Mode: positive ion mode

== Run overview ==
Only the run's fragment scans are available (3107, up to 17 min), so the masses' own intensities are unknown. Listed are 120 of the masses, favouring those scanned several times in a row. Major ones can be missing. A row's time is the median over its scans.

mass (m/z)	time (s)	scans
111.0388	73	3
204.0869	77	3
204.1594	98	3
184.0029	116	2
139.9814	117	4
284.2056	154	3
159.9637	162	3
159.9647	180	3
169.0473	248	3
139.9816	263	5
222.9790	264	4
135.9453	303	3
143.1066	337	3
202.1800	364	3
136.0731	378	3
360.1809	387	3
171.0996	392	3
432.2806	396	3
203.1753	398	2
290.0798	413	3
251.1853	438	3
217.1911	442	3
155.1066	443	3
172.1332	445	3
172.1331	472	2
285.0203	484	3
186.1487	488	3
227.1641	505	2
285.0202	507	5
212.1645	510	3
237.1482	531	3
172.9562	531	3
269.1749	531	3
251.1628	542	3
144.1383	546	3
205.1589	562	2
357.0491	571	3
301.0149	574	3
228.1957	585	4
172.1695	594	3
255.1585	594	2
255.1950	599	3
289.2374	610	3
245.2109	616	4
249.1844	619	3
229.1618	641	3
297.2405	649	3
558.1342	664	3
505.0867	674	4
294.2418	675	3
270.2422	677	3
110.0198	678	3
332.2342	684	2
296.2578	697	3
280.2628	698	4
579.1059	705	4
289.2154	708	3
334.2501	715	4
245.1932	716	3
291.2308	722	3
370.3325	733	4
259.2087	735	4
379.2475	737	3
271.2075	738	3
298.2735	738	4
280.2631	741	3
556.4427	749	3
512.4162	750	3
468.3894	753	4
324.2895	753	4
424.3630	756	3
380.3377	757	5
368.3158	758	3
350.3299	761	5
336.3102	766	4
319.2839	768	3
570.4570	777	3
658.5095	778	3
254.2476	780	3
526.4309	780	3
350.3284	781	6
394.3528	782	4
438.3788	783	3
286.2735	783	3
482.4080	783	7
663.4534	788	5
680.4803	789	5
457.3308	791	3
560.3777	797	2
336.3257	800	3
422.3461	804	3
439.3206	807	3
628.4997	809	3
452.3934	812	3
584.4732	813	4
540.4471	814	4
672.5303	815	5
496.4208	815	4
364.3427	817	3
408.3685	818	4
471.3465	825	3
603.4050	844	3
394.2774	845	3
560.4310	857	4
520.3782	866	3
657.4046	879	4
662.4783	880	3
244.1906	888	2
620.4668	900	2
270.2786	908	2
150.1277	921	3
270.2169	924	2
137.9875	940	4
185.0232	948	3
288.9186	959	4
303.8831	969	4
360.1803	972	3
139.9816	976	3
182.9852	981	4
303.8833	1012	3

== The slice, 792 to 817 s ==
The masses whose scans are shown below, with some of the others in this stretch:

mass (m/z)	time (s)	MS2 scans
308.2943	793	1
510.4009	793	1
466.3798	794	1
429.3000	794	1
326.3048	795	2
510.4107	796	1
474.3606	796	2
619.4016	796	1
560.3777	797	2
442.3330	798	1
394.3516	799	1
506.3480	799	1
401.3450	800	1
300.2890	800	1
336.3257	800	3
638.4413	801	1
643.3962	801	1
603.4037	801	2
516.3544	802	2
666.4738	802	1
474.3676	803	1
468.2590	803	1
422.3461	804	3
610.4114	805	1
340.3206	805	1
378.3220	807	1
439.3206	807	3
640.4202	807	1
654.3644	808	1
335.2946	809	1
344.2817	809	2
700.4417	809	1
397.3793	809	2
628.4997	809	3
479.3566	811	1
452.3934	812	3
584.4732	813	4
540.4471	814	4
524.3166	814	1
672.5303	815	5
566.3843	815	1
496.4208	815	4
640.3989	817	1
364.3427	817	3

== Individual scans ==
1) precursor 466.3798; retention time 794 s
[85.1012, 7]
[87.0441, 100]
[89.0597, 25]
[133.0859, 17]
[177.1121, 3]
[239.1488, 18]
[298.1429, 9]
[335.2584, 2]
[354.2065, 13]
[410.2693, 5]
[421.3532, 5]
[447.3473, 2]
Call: By mass alone: 89.0597 C4H9O2+, 87.0441 C4H7O2+, 85.1012 C6H13+. Often a marker: 89.0597 (polyethylene glycol unit); isomers are possible.

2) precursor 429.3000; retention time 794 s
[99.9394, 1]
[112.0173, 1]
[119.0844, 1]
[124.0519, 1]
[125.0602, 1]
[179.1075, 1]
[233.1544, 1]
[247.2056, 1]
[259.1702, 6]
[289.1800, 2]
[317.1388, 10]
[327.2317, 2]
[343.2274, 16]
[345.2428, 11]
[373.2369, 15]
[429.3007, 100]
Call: Tentative composition C27H41O4+. Estimated probability 0.82.
Peak formulas, by exact mass:
125.0602 C7H9O2+
179.1075 C11H15O2+
233.1544 C15H21O2+
247.2056 C17H27O+
259.1702 C17H23O2+
289.1800 C18H25O3+
327.2317 C22H31O2+
343.2274 C22H31O3+
345.2428 C22H33O3+
373.2369 C23H33O4+
429.3007 C27H41O4+ (precursor)

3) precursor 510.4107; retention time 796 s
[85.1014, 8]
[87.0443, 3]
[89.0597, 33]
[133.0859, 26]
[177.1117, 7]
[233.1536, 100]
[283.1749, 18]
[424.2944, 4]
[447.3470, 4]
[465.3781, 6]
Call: By mass alone: 133.0859 C6H13O3+, 89.0597 C4H9O2+, 85.1014 C6H13+. Often a marker: 133.0859 (polyethylene glycol unit), 89.0597 (polyethylene glycol unit); isomers are possible.

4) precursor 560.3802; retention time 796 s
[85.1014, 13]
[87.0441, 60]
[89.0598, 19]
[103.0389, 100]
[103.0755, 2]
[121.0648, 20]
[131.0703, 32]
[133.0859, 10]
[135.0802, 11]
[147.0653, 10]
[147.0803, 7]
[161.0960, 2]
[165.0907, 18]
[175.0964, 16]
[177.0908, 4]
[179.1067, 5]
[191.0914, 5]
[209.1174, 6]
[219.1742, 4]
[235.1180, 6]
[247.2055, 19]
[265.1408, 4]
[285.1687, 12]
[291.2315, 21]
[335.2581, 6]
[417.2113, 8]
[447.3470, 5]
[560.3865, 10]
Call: [M+NH4]+ of C29H50O9; a weak lead is CCCCCCCCCc1ccc(OCCOCCOCCOCCOCCOCCOCC(=O)O)cc1 or something close to it. Estimated probability 0.52.
Chance of each structure for C29H50O9 [M+NH4]+:
CCCCCCCCCc1ccc(OCCOCCOCCOCCOCCOCCOCC(=O)O)cc1: 0.36
CCC(C)CCC(CC)c1ccc(OCCOCCOCCOCCOCCOCCOCC(=O)O)cc1: 0.08
not listed: 0.56
Peak formulas, by exact mass:
85.1014 C6H13+
87.0441 C4H7O2+
89.0598 C4H9O2+
103.0389 C4H7O3+
121.0648 C8H9O+
131.0703 C6H11O3+
133.0859 C6H13O3+
135.0802 C9H11O+
147.0653 C6H11O4+
147.0803 C10H11O+
165.0907 C10H13O2+
175.0964 C8H15O4+
179.1067 C11H15O2+
191.0914 C8H15O5+
209.1174 C12H17O3+
235.1180 C10H19O6+
247.2055 C17H27O+
285.1687 C15H25O5+
291.2315 C19H31O2+
335.2581 C21H35O3+
417.2113 C20H33O9+
447.3470 C28H47O4+

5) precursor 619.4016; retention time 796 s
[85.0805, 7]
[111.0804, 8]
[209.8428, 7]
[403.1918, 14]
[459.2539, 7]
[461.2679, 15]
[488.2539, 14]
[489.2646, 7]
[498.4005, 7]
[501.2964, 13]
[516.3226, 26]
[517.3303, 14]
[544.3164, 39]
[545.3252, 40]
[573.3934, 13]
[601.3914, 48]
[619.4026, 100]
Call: Formula candidates: C39H55O6+, score 0.62. If right, neutral C39H54O6, [M+H]+. Assuming C39H55O6+: assigned ions: 601.3914 C39H53O5+, 573.3934 C38H53O4+, 545.3252 C35H45O5+, 517.3303 C34H45O4+, 489.2646 C31H37O5+, 461.2679 C30H37O4+, 459.2539 C30H35O4+, 403.1918 C26H27O4+, 111.0804 C7H11O+. Losses from the precursor: H2O to 601.3914.

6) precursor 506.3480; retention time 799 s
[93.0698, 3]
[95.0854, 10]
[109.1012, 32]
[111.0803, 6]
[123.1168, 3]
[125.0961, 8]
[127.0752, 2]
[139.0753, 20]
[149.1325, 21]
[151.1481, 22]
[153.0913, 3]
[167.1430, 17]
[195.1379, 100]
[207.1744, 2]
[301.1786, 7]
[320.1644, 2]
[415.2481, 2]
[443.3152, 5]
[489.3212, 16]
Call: C29H48NO6+; most likely C29H44O6 as [M+NH4]+. No structure assigned. Estimated probability 0.87.
Peak formulas, by exact mass:
95.0854 C7H11+
109.1012 C8H13+
111.0803 C7H11O+
125.0961 C8H13O+
139.0753 C8H11O2+
149.1325 C11H17+
151.1481 C11H19+
167.1430 C11H19O+
195.1379 C12H19O2+
301.1786 C19H25O3+
443.3152 C28H43O4+
489.3212 C29H45O6+

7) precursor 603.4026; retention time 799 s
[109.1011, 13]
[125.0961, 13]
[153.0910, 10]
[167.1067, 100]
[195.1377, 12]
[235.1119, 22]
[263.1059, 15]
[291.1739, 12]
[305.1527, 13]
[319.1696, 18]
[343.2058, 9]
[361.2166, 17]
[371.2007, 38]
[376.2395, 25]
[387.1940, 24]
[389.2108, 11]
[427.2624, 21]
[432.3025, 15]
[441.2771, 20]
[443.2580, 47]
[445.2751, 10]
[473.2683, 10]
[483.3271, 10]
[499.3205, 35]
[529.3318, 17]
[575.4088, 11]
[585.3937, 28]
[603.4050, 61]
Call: Level 4: C39H55O5+.
Peak formulas, by exact mass:
109.1011 C8H13+
125.0961 C8H13O+
153.0910 C9H13O2+
167.1067 C10H15O2+
195.1377 C12H19O2+
235.1119 C17H15O+
263.1059 C18H15O2+
291.1739 C21H23O+
305.1527 C21H21O2+
319.1696 C22H23O2+
343.2058 C25H27O+
361.2166 C25H29O2+
371.2007 C26H27O2+
376.2395 C26H32O2+•
387.1940 C26H27O3+
389.2108 C26H29O3+
427.2624 C30H35O2+
432.3025 C30H40O2+•
441.2771 C31H37O2+
443.2580 C30H35O3+
445.2751 C30H37O3+
473.2683 C31H37O4+
483.3271 C34H43O2+
499.3205 C34H43O3+
529.3318 C35H45O4+
575.4088 C38H55O4+
585.3937 C39H53O4+
603.4050 C39H55O5+ (precursor)

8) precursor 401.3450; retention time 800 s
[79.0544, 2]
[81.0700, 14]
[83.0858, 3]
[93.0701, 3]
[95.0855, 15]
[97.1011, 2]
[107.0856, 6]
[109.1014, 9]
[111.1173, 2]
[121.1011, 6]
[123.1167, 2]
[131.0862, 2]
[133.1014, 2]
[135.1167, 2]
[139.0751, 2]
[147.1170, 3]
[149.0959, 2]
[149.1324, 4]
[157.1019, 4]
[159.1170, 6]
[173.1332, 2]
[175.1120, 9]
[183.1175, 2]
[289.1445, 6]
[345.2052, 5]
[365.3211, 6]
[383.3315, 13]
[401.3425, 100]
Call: By mass alone: 173.1332 C13H17+, 159.1170 C12H15+, 157.1019 C12H13+, 149.1324 C11H17+, 147.1170 C11H15+, 135.1167 C10H15+, 133.1014 C10H13+, 131.0862 C10H11+, 123.1167 C9H15+, 121.1011 C9H13+, 111.1173 C8H15+, 109.1014 C8H13+, 107.0856 C8H11+, 97.1011 C7H13+, 95.0855 C7H11+, 93.0701 C7H9+, 83.0858 C6H11+, 81.0700 C6H9+, 79.0544 C6H7+.

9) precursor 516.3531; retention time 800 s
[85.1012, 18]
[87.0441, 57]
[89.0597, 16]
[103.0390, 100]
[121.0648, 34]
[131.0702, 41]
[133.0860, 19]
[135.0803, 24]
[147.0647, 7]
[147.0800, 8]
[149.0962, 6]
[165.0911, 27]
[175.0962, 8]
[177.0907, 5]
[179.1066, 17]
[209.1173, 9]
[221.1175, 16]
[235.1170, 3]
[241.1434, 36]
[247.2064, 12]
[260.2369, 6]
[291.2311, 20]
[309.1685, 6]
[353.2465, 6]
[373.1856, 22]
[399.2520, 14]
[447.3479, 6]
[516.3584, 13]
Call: [M+NH4]+ of C27H46O8; a weak lead is CCCCCCCCCc1ccc(OCCOCCOCCOCCOCCOCC(=O)O)cc1 or something close to it. Estimated probability 0.52.
Chance of each structure for C27H46O8 [M+NH4]+:
CCCCCCCCCc1ccc(OCCOCCOCCOCCOCCOCC(=O)O)cc1: 0.42
CCC(C)CCC(CC)c1ccc(OCCOCCOCCOCCOCCOCC(=O)O)cc1: 0.08
not listed: 0.50
Peak formulas, by exact mass:
85.1012 C6H13+
87.0441 C4H7O2+
103.0390 C4H7O3+
121.0648 C8H9O+
131.0702 C6H11O3+
135.0803 C9H11O+
147.0647 C6H11O4+
147.0800 C10H11O+
149.0962 C10H13O+
165.0911 C10H13O2+
175.0962 C8H15O4+
177.0907 C11H13O2+
179.1066 C11H15O2+
209.1173 C12H17O3+
221.1175 C13H17O3+
241.1434 C13H21O4+
247.2064 C17H27O+
260.2369 C18H30N+
291.2311 C19H31O2+
353.2465 C24H33O2+
373.1856 C18H29O8+
399.2520 C25H35O4+
516.3584 C27H50NO8+ (precursor)

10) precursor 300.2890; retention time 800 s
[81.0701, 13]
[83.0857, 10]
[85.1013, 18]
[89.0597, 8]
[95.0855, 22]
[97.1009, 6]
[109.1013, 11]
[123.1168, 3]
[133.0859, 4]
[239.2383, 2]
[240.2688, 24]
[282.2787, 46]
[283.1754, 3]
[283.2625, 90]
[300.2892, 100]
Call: Ion formula C18H38NO2+; adduct and structure open. Estimated probability 1.00. Class: Organonitrogen compounds. May be an in-source fragment.
Peak formulas, by exact mass:
81.0701 C6H9+
83.0857 C6H11+
85.1013 C6H13+
95.0855 C7H11+
97.1009 C7H13+
109.1013 C8H13+
240.2688 C16H34N+
282.2787 C18H36NO+
283.2625 C18H35O2+
300.2892 C18H38NO2+ (precursor)

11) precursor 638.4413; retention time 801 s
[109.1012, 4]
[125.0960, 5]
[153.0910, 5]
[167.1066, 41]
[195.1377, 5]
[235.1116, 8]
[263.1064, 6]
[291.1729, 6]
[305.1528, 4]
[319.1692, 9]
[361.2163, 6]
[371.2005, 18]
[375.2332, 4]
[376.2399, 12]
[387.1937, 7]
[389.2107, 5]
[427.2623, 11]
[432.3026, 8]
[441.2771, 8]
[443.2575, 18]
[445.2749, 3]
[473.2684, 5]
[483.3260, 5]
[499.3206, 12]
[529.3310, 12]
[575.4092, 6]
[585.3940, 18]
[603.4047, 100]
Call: C39H60NO6+; most likely C39H56O6 as [M+NH4]+. No structure assigned. Estimated probability 0.89.
Peak formulas, by exact mass:
109.1012 C8H13+
125.0960 C8H13O+
153.0910 C9H13O2+
167.1066 C10H15O2+
195.1377 C12H19O2+
235.1116 C17H15O+
263.1064 C18H15O2+
291.1729 C21H23O+
305.1528 C21H21O2+
319.1692 C22H23O2+
361.2163 C25H29O2+
375.2332 C26H31O2+
376.2399 C26H32O2+•
575.4092 C38H55O4+
585.3940 C39H53O4+
603.4047 C39H55O5+

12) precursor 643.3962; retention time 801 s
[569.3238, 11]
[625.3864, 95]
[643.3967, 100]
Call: Elutes with scan 11, and the two masses fit one molecule, C39H56O6, as [M+NH4]+ there and [M+Na]+ here. That would make the ion C39H56NaO6+.
Peak formulas, by exact mass:
569.3238 C35H46NaO5+
625.3864 C39H54NaO5+
643.3967 C39H56NaO6+ (precursor)

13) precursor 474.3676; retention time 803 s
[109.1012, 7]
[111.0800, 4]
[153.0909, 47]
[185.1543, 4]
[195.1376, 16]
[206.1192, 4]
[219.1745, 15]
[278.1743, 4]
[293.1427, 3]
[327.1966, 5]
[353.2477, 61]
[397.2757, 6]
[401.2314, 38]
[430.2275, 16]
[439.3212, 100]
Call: Formula candidates: C28H48N3O3+, score 0.11. By mass alone: 109.1012 C8H13+.

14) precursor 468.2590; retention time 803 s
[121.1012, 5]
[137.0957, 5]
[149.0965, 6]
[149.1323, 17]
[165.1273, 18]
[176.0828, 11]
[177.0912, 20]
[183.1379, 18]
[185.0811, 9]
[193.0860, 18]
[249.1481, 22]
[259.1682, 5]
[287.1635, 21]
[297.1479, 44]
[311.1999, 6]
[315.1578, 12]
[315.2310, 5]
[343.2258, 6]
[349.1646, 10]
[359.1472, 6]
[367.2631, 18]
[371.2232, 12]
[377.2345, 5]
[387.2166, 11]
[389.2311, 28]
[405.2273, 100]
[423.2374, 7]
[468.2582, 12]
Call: By mass alone: 149.1323 C11H17+, 149.0965 C10H13O+, 121.1012 C9H13+.

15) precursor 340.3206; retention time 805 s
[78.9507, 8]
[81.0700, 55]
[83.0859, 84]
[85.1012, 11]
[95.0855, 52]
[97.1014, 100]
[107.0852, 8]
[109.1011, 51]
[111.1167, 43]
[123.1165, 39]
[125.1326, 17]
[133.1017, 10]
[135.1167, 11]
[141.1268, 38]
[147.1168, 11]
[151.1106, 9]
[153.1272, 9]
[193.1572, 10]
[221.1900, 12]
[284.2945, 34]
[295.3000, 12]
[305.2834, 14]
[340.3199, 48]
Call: Ion formula C21H42NO2+; adduct and structure open. Estimated probability 0.99.
Peak formulas, by exact mass:
81.0700 C6H9+
83.0859 C6H11+
85.1012 C6H13+
95.0855 C7H11+
97.1014 C7H13+
107.0852 C8H11+
109.1011 C8H13+
111.1167 C8H15+
123.1165 C9H15+
125.1326 C9H17+
133.1017 C10H13+
135.1167 C10H15+
141.1268 C9H17O+
147.1168 C11H15+
153.1272 C10H17O+
284.2945 C18H38NO+
295.3000 C20H39O+
305.2834 C21H37O+
340.3199 C21H42NO2+ (precursor)

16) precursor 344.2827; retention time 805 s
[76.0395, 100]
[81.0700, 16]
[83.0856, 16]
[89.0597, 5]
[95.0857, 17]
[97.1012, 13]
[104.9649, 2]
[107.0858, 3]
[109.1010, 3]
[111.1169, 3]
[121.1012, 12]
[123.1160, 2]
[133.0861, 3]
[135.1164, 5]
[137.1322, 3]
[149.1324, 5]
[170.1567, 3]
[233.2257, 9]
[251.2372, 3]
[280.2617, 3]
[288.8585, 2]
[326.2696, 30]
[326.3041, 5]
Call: By mass alone: 121.1012 C9H13+, 97.1012 C7H13+, 95.0857 C7H11+, 83.0856 C6H11+, 81.0700 C6H9+, 76.0395 C2H6NO2+.

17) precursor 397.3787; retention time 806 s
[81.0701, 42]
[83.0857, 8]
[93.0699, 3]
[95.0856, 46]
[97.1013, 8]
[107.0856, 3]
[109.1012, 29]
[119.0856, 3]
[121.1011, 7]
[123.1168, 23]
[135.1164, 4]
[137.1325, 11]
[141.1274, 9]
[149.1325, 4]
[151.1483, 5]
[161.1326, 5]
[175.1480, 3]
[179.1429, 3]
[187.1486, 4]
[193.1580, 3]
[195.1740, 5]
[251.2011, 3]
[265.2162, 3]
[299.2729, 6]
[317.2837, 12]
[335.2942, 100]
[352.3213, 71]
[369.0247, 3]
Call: Formula candidates: C24H49N2O2+, score 0.17. Losses from the precursor: C2H7N to 352.3213. By mass alone: 161.1326 C12H17+, 141.1274 C9H17O+, 137.1325 C10H17+, 123.1168 C9H15+, 121.1011 C9H13+, 109.1012 C8H13+, 97.1013 C7H13+, 95.0856 C7H11+, 83.0857 C6H11+, 81.0701 C6H9+.

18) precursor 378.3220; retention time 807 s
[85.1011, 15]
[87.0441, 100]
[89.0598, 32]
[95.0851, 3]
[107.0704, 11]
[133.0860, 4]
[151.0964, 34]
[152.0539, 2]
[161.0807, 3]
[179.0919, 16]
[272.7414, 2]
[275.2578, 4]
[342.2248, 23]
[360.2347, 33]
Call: C20H44NO5+; most likely C20H40O5 as [M+NH4]+. No structure assigned. Estimated probability 0.88.
Peak formulas, by exact mass:
85.1011 C6H13+
87.0441 C4H7O2+
107.0704 C4H11O3+
151.0964 C6H15O4+
179.0919 C7H15O5+
275.2578 C16H35O3+

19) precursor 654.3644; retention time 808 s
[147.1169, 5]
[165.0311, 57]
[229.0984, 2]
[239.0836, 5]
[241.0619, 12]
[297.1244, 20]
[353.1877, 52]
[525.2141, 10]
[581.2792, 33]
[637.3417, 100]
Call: Formula candidates: C28H57NNaO14+, score 0.17. By mass alone: 147.1169 C11H15+.

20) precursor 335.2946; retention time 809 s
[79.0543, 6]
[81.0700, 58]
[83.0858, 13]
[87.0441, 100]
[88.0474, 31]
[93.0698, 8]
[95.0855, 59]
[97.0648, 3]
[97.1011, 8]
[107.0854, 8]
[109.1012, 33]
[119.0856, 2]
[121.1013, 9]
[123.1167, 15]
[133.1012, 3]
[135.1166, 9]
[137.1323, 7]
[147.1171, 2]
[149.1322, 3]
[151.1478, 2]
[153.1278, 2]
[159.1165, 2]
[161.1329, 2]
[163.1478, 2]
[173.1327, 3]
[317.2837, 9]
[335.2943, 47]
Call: Ion formula C22H39O2+; adduct and structure open. Estimated probability 1.00.
Peak formulas, by exact mass:
79.0543 C6H7+
81.0700 C6H9+
83.0858 C6H11+
87.0441 C4H7O2+
93.0698 C7H9+
95.0855 C7H11+
97.1011 C7H13+
107.0854 C8H11+
109.1012 C8H13+
121.1013 C9H13+
123.1167 C9H15+
135.1166 C10H15+
137.1323 C10H17+
317.2837 C22H37O+
335.2943 C22H39O2+ (precursor)

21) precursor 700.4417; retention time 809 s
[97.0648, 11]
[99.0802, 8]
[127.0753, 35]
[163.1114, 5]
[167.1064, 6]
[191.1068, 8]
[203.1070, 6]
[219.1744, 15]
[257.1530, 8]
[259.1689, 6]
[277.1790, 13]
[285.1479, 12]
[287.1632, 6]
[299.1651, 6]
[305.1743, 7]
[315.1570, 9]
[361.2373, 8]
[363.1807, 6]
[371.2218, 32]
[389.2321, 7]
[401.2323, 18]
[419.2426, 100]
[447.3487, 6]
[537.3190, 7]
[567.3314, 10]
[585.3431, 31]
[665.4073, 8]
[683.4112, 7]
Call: Tentative composition C40H62NO9+. Estimated probability 0.61.
Peak formulas, by exact mass:
97.0648 C6H9O+
99.0802 C6H11O+
127.0753 C7H11O2+
163.1114 C11H15O+
167.1064 C10H15O2+
191.1068 C12H15O2+
203.1070 C13H15O2+
219.1744 C15H23O+
257.1530 C17H21O2+
259.1689 C17H23O2+
277.1790 C17H25O3+
285.1479 C18H21O3+
287.1632 C18H23O3+
299.1651 C19H23O3+
305.1743 C18H25O4+
361.2373 C22H33O4+
363.1807 C20H27O6+
371.2218 C23H31O4+
389.2321 C23H33O5+
401.2323 C24H33O5+
419.2426 C24H35O6+
447.3487 C28H47O4+
537.3190 C33H45O6+
567.3314 C34H47O7+
585.3431 C34H49O8+
665.4073 C40H57O8+

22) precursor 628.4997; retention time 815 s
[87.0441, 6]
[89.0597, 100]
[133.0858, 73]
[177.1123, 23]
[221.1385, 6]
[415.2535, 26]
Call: [M+NH4]+ of C32H66O10; a weak lead is CCCCCCCCCCCCCCOCCOCCOCCOCCOCCOCCOCCOCCOCCO or something close to it. Estimated probability 0.66. Class: Organooxygen compounds.
Peak formulas, by exact mass:
87.0441 C4H7O2+
89.0597 C4H9O2+
133.0858 C6H13O3+
177.1123 C8H17O4+
221.1385 C10H21O5+
415.2535 C18H39O10+

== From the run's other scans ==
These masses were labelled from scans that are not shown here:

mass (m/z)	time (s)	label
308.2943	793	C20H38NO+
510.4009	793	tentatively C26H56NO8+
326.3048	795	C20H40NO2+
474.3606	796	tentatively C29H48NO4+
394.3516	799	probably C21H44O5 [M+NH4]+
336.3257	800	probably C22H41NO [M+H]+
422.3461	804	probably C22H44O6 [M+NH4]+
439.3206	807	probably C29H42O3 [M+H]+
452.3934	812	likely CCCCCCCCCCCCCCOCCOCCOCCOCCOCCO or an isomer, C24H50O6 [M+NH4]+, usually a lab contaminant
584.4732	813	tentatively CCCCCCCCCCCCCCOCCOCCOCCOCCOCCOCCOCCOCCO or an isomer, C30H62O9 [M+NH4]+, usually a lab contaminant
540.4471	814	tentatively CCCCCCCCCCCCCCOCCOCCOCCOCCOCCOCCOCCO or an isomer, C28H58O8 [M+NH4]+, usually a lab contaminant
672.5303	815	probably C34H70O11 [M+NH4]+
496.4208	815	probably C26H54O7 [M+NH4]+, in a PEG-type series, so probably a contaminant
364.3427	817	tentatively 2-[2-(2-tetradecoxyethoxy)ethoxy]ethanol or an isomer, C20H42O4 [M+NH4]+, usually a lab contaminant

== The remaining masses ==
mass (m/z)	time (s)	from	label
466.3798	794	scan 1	no label
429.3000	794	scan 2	tentatively C27H41O4+
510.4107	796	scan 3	no label
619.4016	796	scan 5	no label
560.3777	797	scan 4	tentatively CCCCCCCCCc1ccc(OCCOCCOCCOCCOCCOCCOCC(=O)O)cc1 or an isomer, C29H50O9 [M+NH4]+, usually a lab contaminant
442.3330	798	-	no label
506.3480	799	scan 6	probably C29H44O6 [M+NH4]+
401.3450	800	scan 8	no label
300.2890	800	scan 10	C18H38NO2+
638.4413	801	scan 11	probably C39H56O6 [M+NH4]+
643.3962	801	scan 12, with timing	probably [M+Na]+ of the molecule that gives 638.4413 (C39H56O6)
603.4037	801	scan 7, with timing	probably [M+H-H2O]+ of the molecule that gives 638.4413 (C39H56O6)
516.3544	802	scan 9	tentatively CCCCCCCCCc1ccc(OCCOCCOCCOCCOCCOCC(=O)O)cc1 or an isomer, C27H46O8 [M+NH4]+, usually a lab contaminant
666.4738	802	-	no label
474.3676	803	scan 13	no label
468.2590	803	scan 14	no label
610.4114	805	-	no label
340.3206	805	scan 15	C21H42NO2+
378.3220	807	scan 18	probably C20H40O5 [M+NH4]+
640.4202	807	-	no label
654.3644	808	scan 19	no label
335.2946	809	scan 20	C22H39O2+
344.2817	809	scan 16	no label
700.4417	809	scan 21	tentatively C40H62NO9+
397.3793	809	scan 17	no label
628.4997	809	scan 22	tentatively CCCCCCCCCCCCCCOCCOCCOCCOCCOCCOCCOCCOCCOCCO or an isomer, C32H66O10 [M+NH4]+, usually a lab contaminant
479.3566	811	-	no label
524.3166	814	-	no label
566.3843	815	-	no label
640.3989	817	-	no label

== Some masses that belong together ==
- At 801 s, 3 masses probably come from one molecule, C39H56O6: 638.4413 [M+NH4]+, 643.3962 [M+Na]+ and 603.4037 [M+H-H2O]+.